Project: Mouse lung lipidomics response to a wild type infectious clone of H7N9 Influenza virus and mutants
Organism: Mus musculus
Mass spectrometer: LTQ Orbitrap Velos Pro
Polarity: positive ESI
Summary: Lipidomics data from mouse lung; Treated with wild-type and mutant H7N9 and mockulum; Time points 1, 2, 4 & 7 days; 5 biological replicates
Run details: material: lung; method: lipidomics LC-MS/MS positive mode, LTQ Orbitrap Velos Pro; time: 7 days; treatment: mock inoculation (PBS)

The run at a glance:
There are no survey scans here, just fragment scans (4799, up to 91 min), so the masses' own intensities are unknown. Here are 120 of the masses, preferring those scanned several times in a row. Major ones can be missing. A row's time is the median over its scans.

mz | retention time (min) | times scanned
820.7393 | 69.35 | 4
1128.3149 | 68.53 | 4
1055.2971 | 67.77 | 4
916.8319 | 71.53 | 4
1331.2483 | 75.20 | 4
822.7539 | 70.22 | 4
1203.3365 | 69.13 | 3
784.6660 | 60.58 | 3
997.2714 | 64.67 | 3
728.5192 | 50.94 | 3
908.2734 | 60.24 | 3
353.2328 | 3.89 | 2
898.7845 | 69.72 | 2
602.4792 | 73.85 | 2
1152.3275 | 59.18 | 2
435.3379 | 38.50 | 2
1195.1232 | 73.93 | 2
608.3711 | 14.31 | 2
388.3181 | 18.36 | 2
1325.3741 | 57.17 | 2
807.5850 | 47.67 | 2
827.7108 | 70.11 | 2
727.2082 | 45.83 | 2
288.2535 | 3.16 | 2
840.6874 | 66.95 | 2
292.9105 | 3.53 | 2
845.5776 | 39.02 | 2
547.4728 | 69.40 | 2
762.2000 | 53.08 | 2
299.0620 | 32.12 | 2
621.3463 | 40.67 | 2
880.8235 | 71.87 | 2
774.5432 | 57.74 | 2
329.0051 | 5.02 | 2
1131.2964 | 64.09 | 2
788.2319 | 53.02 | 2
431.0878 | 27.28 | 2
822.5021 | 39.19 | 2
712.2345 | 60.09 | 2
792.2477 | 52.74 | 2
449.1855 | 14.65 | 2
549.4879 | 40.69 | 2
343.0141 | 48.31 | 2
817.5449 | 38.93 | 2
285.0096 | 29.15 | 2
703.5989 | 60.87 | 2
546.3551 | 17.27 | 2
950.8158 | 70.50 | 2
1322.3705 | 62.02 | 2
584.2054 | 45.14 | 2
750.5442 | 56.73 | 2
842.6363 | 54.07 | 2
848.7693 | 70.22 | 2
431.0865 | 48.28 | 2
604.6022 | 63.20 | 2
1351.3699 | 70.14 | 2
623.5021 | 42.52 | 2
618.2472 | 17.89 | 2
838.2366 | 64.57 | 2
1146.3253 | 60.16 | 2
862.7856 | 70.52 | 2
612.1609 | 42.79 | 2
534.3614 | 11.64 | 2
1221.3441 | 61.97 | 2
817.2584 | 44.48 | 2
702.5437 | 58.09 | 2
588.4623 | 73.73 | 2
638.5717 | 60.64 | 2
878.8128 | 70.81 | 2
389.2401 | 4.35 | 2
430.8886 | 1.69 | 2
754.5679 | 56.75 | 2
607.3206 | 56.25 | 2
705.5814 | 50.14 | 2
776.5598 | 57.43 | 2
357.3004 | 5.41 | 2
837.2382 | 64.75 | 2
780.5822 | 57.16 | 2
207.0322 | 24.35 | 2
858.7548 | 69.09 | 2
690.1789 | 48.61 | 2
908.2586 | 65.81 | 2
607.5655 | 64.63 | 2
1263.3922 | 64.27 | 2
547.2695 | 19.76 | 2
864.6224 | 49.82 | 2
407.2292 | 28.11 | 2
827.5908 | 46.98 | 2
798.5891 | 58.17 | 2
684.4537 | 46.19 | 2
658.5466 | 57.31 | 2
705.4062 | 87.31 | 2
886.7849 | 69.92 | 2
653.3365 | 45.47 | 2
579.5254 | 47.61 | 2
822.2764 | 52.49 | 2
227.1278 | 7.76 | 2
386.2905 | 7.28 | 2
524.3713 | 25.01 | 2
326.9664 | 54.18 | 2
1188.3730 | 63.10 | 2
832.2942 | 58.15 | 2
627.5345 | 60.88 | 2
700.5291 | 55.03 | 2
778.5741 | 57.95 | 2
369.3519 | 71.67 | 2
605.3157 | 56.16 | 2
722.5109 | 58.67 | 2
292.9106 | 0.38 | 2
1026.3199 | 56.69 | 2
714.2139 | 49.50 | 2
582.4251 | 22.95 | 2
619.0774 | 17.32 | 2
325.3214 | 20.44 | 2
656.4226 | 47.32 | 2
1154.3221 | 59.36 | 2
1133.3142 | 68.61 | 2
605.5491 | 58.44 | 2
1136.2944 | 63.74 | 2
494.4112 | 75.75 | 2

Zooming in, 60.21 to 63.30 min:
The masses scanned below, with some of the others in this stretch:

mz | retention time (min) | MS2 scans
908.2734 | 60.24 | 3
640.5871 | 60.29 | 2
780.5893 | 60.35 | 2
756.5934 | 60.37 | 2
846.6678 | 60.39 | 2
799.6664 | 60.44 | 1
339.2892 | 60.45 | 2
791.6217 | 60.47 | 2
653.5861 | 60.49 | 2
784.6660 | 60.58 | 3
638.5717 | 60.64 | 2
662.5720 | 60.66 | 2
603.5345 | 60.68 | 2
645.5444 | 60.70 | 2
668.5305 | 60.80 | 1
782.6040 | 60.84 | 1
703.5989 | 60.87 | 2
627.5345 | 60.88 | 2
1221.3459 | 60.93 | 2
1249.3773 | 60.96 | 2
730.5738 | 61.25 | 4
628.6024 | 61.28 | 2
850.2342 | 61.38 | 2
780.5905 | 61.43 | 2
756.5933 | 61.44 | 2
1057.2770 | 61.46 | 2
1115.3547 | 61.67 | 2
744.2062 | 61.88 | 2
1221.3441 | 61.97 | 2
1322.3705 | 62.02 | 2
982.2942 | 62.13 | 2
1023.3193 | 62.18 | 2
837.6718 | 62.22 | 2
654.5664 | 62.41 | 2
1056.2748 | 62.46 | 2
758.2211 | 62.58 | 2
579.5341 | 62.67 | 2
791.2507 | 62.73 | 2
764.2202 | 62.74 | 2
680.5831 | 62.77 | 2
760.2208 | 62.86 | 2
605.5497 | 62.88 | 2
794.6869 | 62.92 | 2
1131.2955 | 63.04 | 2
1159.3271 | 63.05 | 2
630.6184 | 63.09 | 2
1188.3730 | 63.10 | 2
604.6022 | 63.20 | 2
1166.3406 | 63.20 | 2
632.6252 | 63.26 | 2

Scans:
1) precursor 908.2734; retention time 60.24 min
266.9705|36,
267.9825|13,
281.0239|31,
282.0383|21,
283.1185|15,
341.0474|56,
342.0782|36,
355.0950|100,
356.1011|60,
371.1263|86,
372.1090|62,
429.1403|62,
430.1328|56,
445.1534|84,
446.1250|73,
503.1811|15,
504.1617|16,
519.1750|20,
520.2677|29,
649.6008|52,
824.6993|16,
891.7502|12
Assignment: Reads as siloxane background ion. A better scan would help confirm this. (p = 0.93)

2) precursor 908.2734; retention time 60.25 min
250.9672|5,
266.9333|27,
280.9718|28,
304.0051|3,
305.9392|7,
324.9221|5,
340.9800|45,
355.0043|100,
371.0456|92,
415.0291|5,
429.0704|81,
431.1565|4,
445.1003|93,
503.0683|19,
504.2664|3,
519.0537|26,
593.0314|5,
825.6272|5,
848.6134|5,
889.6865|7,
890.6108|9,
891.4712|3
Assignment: Reads as siloxane background ion. A better scan would help confirm this. (p = 0.93)

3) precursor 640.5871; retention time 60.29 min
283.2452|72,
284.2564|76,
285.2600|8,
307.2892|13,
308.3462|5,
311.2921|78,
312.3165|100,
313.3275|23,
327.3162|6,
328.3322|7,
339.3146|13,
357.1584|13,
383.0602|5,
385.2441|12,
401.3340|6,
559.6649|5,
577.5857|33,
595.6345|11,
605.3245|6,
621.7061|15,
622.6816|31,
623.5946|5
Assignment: Ion formula probably C39H78NO5+.

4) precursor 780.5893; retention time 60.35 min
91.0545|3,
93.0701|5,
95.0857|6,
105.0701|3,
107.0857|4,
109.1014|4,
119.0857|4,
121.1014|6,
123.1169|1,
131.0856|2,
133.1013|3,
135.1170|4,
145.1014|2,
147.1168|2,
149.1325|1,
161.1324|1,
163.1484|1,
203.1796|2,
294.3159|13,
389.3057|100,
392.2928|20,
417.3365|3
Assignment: Composition C45H83NO7P+; not identified further. (p = 1.00). Class: Glycerophospholipids.
Assigned peaks: 392.2928 C20H43NO4P+; 389.3057 C25H41O3+; 294.3159 C20H40N+; 135.1170 C10H15+; 121.1014 C9H13+; 107.0857 C8H11+; 95.0857 C7H11+; 93.0701 C7H9+

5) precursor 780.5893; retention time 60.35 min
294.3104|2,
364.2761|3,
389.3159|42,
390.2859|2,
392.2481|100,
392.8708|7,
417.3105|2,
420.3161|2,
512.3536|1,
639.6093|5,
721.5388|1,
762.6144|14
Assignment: Ion formula probably C45H83NO7P+. (p = 0.85). Class: Glycerophospholipids.
Assigned peaks: 639.6093 C44H79O2+; 392.2481 C23H37O3P+•

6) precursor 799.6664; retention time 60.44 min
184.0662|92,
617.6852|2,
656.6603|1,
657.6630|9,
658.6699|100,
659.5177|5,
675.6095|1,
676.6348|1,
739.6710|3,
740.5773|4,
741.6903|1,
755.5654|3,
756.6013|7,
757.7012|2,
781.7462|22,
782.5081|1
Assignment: Ion formula probably C46H92N2O6P+. Another ion of the same compound would help confirm this.

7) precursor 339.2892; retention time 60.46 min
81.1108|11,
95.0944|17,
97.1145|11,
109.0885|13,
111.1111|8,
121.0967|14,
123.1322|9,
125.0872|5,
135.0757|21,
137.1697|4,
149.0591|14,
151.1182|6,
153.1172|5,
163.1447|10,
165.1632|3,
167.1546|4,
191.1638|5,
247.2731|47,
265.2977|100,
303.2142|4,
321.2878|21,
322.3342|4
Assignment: Composition C21H39O3+; not identified further. A better scan would help confirm this. Some main peaks are unassigned, so the spectrum may be mixed.

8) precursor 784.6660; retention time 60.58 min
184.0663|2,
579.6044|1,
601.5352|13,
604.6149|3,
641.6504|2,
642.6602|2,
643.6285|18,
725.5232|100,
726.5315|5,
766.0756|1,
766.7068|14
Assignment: Composition C46H90NO8+; not identified further. A better scan would help confirm this. Some main peaks are unassigned, so the spectrum may be mixed.

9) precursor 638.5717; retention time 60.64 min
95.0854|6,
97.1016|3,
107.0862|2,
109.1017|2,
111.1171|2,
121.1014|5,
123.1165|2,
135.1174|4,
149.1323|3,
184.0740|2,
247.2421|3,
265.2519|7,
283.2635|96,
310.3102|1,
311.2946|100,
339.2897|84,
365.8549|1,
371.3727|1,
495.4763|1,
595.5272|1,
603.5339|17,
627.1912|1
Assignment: [M+NH4]+ of DG 18:1_18:1, C39H72O5 (rule-based lipid annotation).
Assigned peaks: 603.5339 C39H71O4+ loss of H2O + NH3; 339.2897 C21H39O3+; 311.2946 C20H39O2+; 283.2635 C18H35O2+; 265.2519 C18H33O+; 135.1174 C10H15+; 121.1014 C9H13+; 95.0854 C7H11+

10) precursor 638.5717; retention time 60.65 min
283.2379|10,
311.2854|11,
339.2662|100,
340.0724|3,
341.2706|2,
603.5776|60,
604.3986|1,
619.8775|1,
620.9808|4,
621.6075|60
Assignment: Composition C39H76NO5+; not identified further. A better scan would help confirm this. Some main peaks are unassigned, so the spectrum may be mixed.

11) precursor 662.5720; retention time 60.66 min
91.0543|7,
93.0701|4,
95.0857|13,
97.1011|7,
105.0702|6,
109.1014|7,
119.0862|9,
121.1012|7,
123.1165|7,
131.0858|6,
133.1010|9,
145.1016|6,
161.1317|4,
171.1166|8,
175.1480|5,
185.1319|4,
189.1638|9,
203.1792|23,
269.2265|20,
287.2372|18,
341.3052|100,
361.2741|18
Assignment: Likely formula C41H72O5 ([M+NH4]+, ion C41H76NO5+). (p = 0.98). Class: Glycerolipids.
Assigned peaks: 361.2741 C23H37O3+; 341.3052 C21H41O3+; 287.2372 C20H31O+; 269.2265 C20H29+; 203.1792 C15H23+; 189.1638 C14H21+; 185.1319 C14H17+; 175.1480 C13H19+; 171.1166 C13H15+; 145.1016 C11H13+; 133.1010 C10H13+; 131.0858 C10H11+; 123.1165 C9H15+; 121.1012 C9H13+; 119.0862 C9H11+; 109.1014 C8H13+; 105.0702 C8H9+; 97.1011 C7H13+; 95.0857 C7H11+; 93.0701 C7H9+; 91.0543 C7H7+

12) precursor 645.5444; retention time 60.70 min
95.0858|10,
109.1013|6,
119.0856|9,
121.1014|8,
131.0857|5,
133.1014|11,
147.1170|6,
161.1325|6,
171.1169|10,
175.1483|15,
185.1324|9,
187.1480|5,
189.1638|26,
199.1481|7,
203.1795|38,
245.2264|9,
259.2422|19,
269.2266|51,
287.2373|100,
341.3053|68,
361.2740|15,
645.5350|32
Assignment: Appears at about the same time as scan 11, and the two masses fit one molecule, C41H72O5, as [M+NH4]+ there and [M+H]+ here. That would make the ion C41H73O5+.
Assigned peaks: 361.2740 C23H37O3+; 341.3053 C21H41O3+; 287.2373 C20H31O+; 269.2266 C20H29+; 259.2422 C19H31+; 245.2264 C18H29+; 203.1795 C15H23+; 199.1481 C15H19+; 189.1638 C14H21+; 187.1480 C14H19+; 185.1324 C14H17+; 175.1483 C13H19+; 171.1169 C13H15+; 161.1325 C12H17+; 147.1170 C11H15+; 133.1014 C10H13+; 131.0857 C10H11+; 121.1014 C9H13+; 119.0856 C9H11+; 109.1013 C8H13+; 95.0858 C7H11+

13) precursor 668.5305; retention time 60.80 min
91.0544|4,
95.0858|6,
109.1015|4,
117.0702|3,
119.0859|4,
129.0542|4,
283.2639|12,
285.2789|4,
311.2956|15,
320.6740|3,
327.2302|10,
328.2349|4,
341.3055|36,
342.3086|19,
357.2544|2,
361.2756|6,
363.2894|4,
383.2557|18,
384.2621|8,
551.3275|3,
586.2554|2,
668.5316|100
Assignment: By mass alone: 119.0859 C9H11+, 117.0702 C9H9+, 109.1015 C8H13+, 95.0858 C7H11+, 91.0544 C7H7+.

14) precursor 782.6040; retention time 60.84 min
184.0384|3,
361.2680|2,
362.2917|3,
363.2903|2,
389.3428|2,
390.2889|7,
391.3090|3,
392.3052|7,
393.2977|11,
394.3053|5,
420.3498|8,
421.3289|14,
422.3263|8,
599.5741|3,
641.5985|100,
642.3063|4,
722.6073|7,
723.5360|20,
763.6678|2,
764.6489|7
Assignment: Ion formula probably C45H85NO7P+. A better scan would help confirm this. (p = 0.64).
Assigned peaks: 723.5360 C42H76O7P+ loss of C3H9N; 641.5985 C40H82O3P+; 422.3263 C25H44NO4+

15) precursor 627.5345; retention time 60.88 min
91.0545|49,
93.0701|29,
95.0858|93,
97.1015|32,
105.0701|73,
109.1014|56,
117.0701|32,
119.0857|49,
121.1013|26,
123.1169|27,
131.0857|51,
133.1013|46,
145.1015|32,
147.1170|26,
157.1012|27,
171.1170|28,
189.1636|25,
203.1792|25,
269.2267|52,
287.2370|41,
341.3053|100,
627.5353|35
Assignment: Likely formula C41H72O5 ([M+H-H2O]+, ion C41H71O4+). (p = 0.93). Class: Glycerolipids.
Assigned peaks: 627.5353 C41H71O4+ precursor; 341.3053 C21H41O3+; 287.2370 C20H31O+; 269.2267 C20H29+; 203.1792 C15H23+; 189.1636 C14H21+; 171.1170 C13H15+; 157.1012 C12H13+; 147.1170 C11H15+; 145.1015 C11H13+; 133.1013 C10H13+; 131.0857 C10H11+; 123.1169 C9H15+; 121.1013 C9H13+; 119.0857 C9H11+; 117.0701 C9H9+; 109.1014 C8H13+; 105.0701 C8H9+; 97.1015 C7H13+; 95.0858 C7H11+; 93.0701 C7H9+; 91.0545 C7H7+

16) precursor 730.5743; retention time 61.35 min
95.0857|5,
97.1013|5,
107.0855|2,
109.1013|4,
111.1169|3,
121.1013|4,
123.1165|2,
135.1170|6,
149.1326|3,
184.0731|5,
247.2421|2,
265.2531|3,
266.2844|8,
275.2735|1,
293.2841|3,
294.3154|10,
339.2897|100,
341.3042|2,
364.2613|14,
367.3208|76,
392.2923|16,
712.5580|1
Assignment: Composition C41H81NO7P+; not identified further. (p = 0.99). Class: Glycerophospholipids.
Assigned peaks: 392.2923 C20H43NO4P+; 367.3208 C23H43O3+; 364.2613 C18H39NO4P+; 339.2897 C21H39O3+; 294.3154 C20H40N+; 266.2844 C18H36N+; 184.0731 C5H15NO4P+; 135.1170 C10H15+; 109.1013 C8H13+; 97.1013 C7H13+; 95.0857 C7H11+

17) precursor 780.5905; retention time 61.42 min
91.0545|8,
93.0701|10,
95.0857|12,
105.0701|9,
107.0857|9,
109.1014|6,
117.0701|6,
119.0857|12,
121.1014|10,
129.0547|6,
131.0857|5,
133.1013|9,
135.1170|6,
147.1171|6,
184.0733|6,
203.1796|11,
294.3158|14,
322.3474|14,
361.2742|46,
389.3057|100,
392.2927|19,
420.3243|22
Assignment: Composition C45H83NO7P+; not identified further. (p = 1.00). Class: Glycerophospholipids.
Assigned peaks: 420.3243 C22H47NO4P+; 392.2927 C20H43NO4P+; 389.3057 C25H41O3+; 361.2742 C23H37O3+; 322.3474 C22H44N+; 294.3158 C20H40N+; 203.1796 C15H23+; 184.0733 C5H15NO4P+; 147.1171 C11H15+; 135.1170 C10H15+; 133.1013 C10H13+; 131.0857 C10H11+; 129.0547 C6H9O3+; 121.1014 C9H13+; 119.0857 C9H11+; 117.0701 C9H9+; 109.1014 C8H13+; 107.0857 C8H11+; 105.0701 C8H9+; 95.0857 C7H11+; 93.0701 C7H9+; 91.0545 C7H7+

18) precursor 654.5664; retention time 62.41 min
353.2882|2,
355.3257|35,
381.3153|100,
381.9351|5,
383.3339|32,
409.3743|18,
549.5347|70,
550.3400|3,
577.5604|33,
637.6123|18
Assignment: Composition C39H76NO6+; not identified further. A better scan would help confirm this.

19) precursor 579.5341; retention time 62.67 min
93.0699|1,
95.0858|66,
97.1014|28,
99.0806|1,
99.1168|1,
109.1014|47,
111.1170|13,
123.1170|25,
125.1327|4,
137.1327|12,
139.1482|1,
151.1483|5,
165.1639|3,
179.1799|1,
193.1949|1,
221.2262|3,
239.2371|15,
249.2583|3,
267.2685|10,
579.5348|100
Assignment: Composition C37H71O4+; not identified further. (p = 1.00). Class: Glycerolipids.
Assigned peaks: 579.5348 C37H71O4+ precursor; 267.2685 C18H35O+; 249.2583 C18H33+; 239.2371 C16H31O+; 165.1639 C12H21+; 151.1483 C11H19+; 137.1327 C10H17+; 125.1327 C9H17+; 123.1170 C9H15+; 111.1170 C8H15+; 109.1014 C8H13+; 97.1014 C7H13+; 95.0858 C7H11+

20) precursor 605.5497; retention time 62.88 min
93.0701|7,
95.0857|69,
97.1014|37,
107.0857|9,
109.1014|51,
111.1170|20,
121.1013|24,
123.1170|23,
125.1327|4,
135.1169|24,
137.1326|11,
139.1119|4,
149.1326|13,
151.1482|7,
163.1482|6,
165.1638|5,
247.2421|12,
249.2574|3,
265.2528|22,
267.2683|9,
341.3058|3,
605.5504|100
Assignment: Likely formula C39H74O5 ([M+H-H2O]+, ion C39H73O4+). (p = 0.95). Class: Glycerolipids.
Assigned peaks: 605.5504 C39H73O4+ precursor; 341.3058 C21H41O3+; 267.2683 C18H35O+; 265.2528 C18H33O+; 249.2574 C18H33+; 247.2421 C18H31+; 165.1638 C12H21+; 163.1482 C12H19+; 151.1482 C11H19+; 149.1326 C11H17+; 139.1119 C9H15O+; 137.1326 C10H17+; 135.1169 C10H15+; 125.1327 C9H17+; 123.1170 C9H15+; 121.1013 C9H13+; 111.1170 C8H15+; 109.1014 C8H13+; 107.0857 C8H11+; 97.1014 C7H13+; 95.0857 C7H11+; 93.0701 C7H9+

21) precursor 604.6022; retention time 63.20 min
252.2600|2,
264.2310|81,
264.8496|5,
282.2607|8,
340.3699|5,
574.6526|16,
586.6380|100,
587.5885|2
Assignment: Composition C40H78NO2+; not identified further. A better scan would help confirm this. Some main peaks are unassigned, so the spectrum may be mixed.

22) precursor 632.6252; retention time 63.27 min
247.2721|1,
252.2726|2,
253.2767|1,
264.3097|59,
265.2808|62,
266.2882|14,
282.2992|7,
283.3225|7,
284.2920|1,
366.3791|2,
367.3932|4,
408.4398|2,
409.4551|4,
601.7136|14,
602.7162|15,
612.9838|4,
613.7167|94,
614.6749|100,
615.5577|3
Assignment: Ion formula probably C42H80NO2+. The selected precursor is its M+2 isotope peak.

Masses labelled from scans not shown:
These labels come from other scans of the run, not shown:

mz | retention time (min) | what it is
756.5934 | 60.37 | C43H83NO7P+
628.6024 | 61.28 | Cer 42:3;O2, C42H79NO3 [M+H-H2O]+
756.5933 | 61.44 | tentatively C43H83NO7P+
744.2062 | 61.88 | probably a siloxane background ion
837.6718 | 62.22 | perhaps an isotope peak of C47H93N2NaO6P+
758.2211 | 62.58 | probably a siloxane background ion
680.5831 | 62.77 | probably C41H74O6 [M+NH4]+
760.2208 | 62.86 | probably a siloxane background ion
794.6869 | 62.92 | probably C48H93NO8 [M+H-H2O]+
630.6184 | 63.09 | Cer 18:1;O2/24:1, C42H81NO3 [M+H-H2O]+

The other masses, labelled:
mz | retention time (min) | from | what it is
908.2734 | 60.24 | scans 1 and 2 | probably a siloxane background ion
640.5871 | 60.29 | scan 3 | tentatively C39H78NO5+
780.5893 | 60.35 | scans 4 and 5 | C45H83NO7P+
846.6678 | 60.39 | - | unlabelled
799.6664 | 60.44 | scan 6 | tentatively C46H92N2O6P+
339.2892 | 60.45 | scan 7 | probably C21H39O3+ (the spectrum may be mixed)
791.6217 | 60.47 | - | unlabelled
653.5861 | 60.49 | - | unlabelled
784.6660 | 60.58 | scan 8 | probably C46H90NO8+ (the spectrum may be mixed)
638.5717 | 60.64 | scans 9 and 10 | DG 18:1_18:1, C39H72O5 [M+NH4]+
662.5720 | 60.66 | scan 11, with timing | probably [M+NH4]+ of the molecule that gives 645.5444 (C41H72O5)
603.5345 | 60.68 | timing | probably [M+H-H2O]+ of the molecule that gives 638.5717 (DG 18:1_18:1)
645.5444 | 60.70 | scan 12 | probably C41H72O5 [M+H]+
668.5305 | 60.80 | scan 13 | unlabelled
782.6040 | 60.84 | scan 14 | tentatively C45H85NO7P+
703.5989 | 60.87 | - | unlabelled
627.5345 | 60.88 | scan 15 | probably C41H72O5 [M+H-H2O]+
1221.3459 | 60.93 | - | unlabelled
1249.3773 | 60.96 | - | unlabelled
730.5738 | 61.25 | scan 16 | C41H81NO7P+
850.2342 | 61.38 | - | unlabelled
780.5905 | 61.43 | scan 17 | C45H83NO7P+
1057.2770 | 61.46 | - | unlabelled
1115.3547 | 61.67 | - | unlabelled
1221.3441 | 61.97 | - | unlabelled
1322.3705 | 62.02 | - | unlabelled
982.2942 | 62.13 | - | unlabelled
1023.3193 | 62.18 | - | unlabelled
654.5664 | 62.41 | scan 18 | probably C39H76NO6+
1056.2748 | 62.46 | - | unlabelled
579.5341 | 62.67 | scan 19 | C37H71O4+
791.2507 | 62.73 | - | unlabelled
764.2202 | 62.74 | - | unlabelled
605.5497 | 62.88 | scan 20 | probably C39H74O5 [M+H-H2O]+
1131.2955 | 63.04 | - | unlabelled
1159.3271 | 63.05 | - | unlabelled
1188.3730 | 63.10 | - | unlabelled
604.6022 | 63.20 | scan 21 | probably C40H78NO2+ (the spectrum may be mixed)
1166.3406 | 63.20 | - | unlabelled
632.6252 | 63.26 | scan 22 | perhaps an isotope peak of C42H80NO2+

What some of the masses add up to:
- At 60.64 min, 2 masses probably come from one molecule, DG 18:1_18:1 (C39H72O5): 638.5717 [M+NH4]+ and 603.5345 [M+H-H2O]+.
- At 60.70 min, 2 masses probably come from one molecule, C41H72O5: 645.5444 [M+H]+ and 662.5720 [M+NH4]+.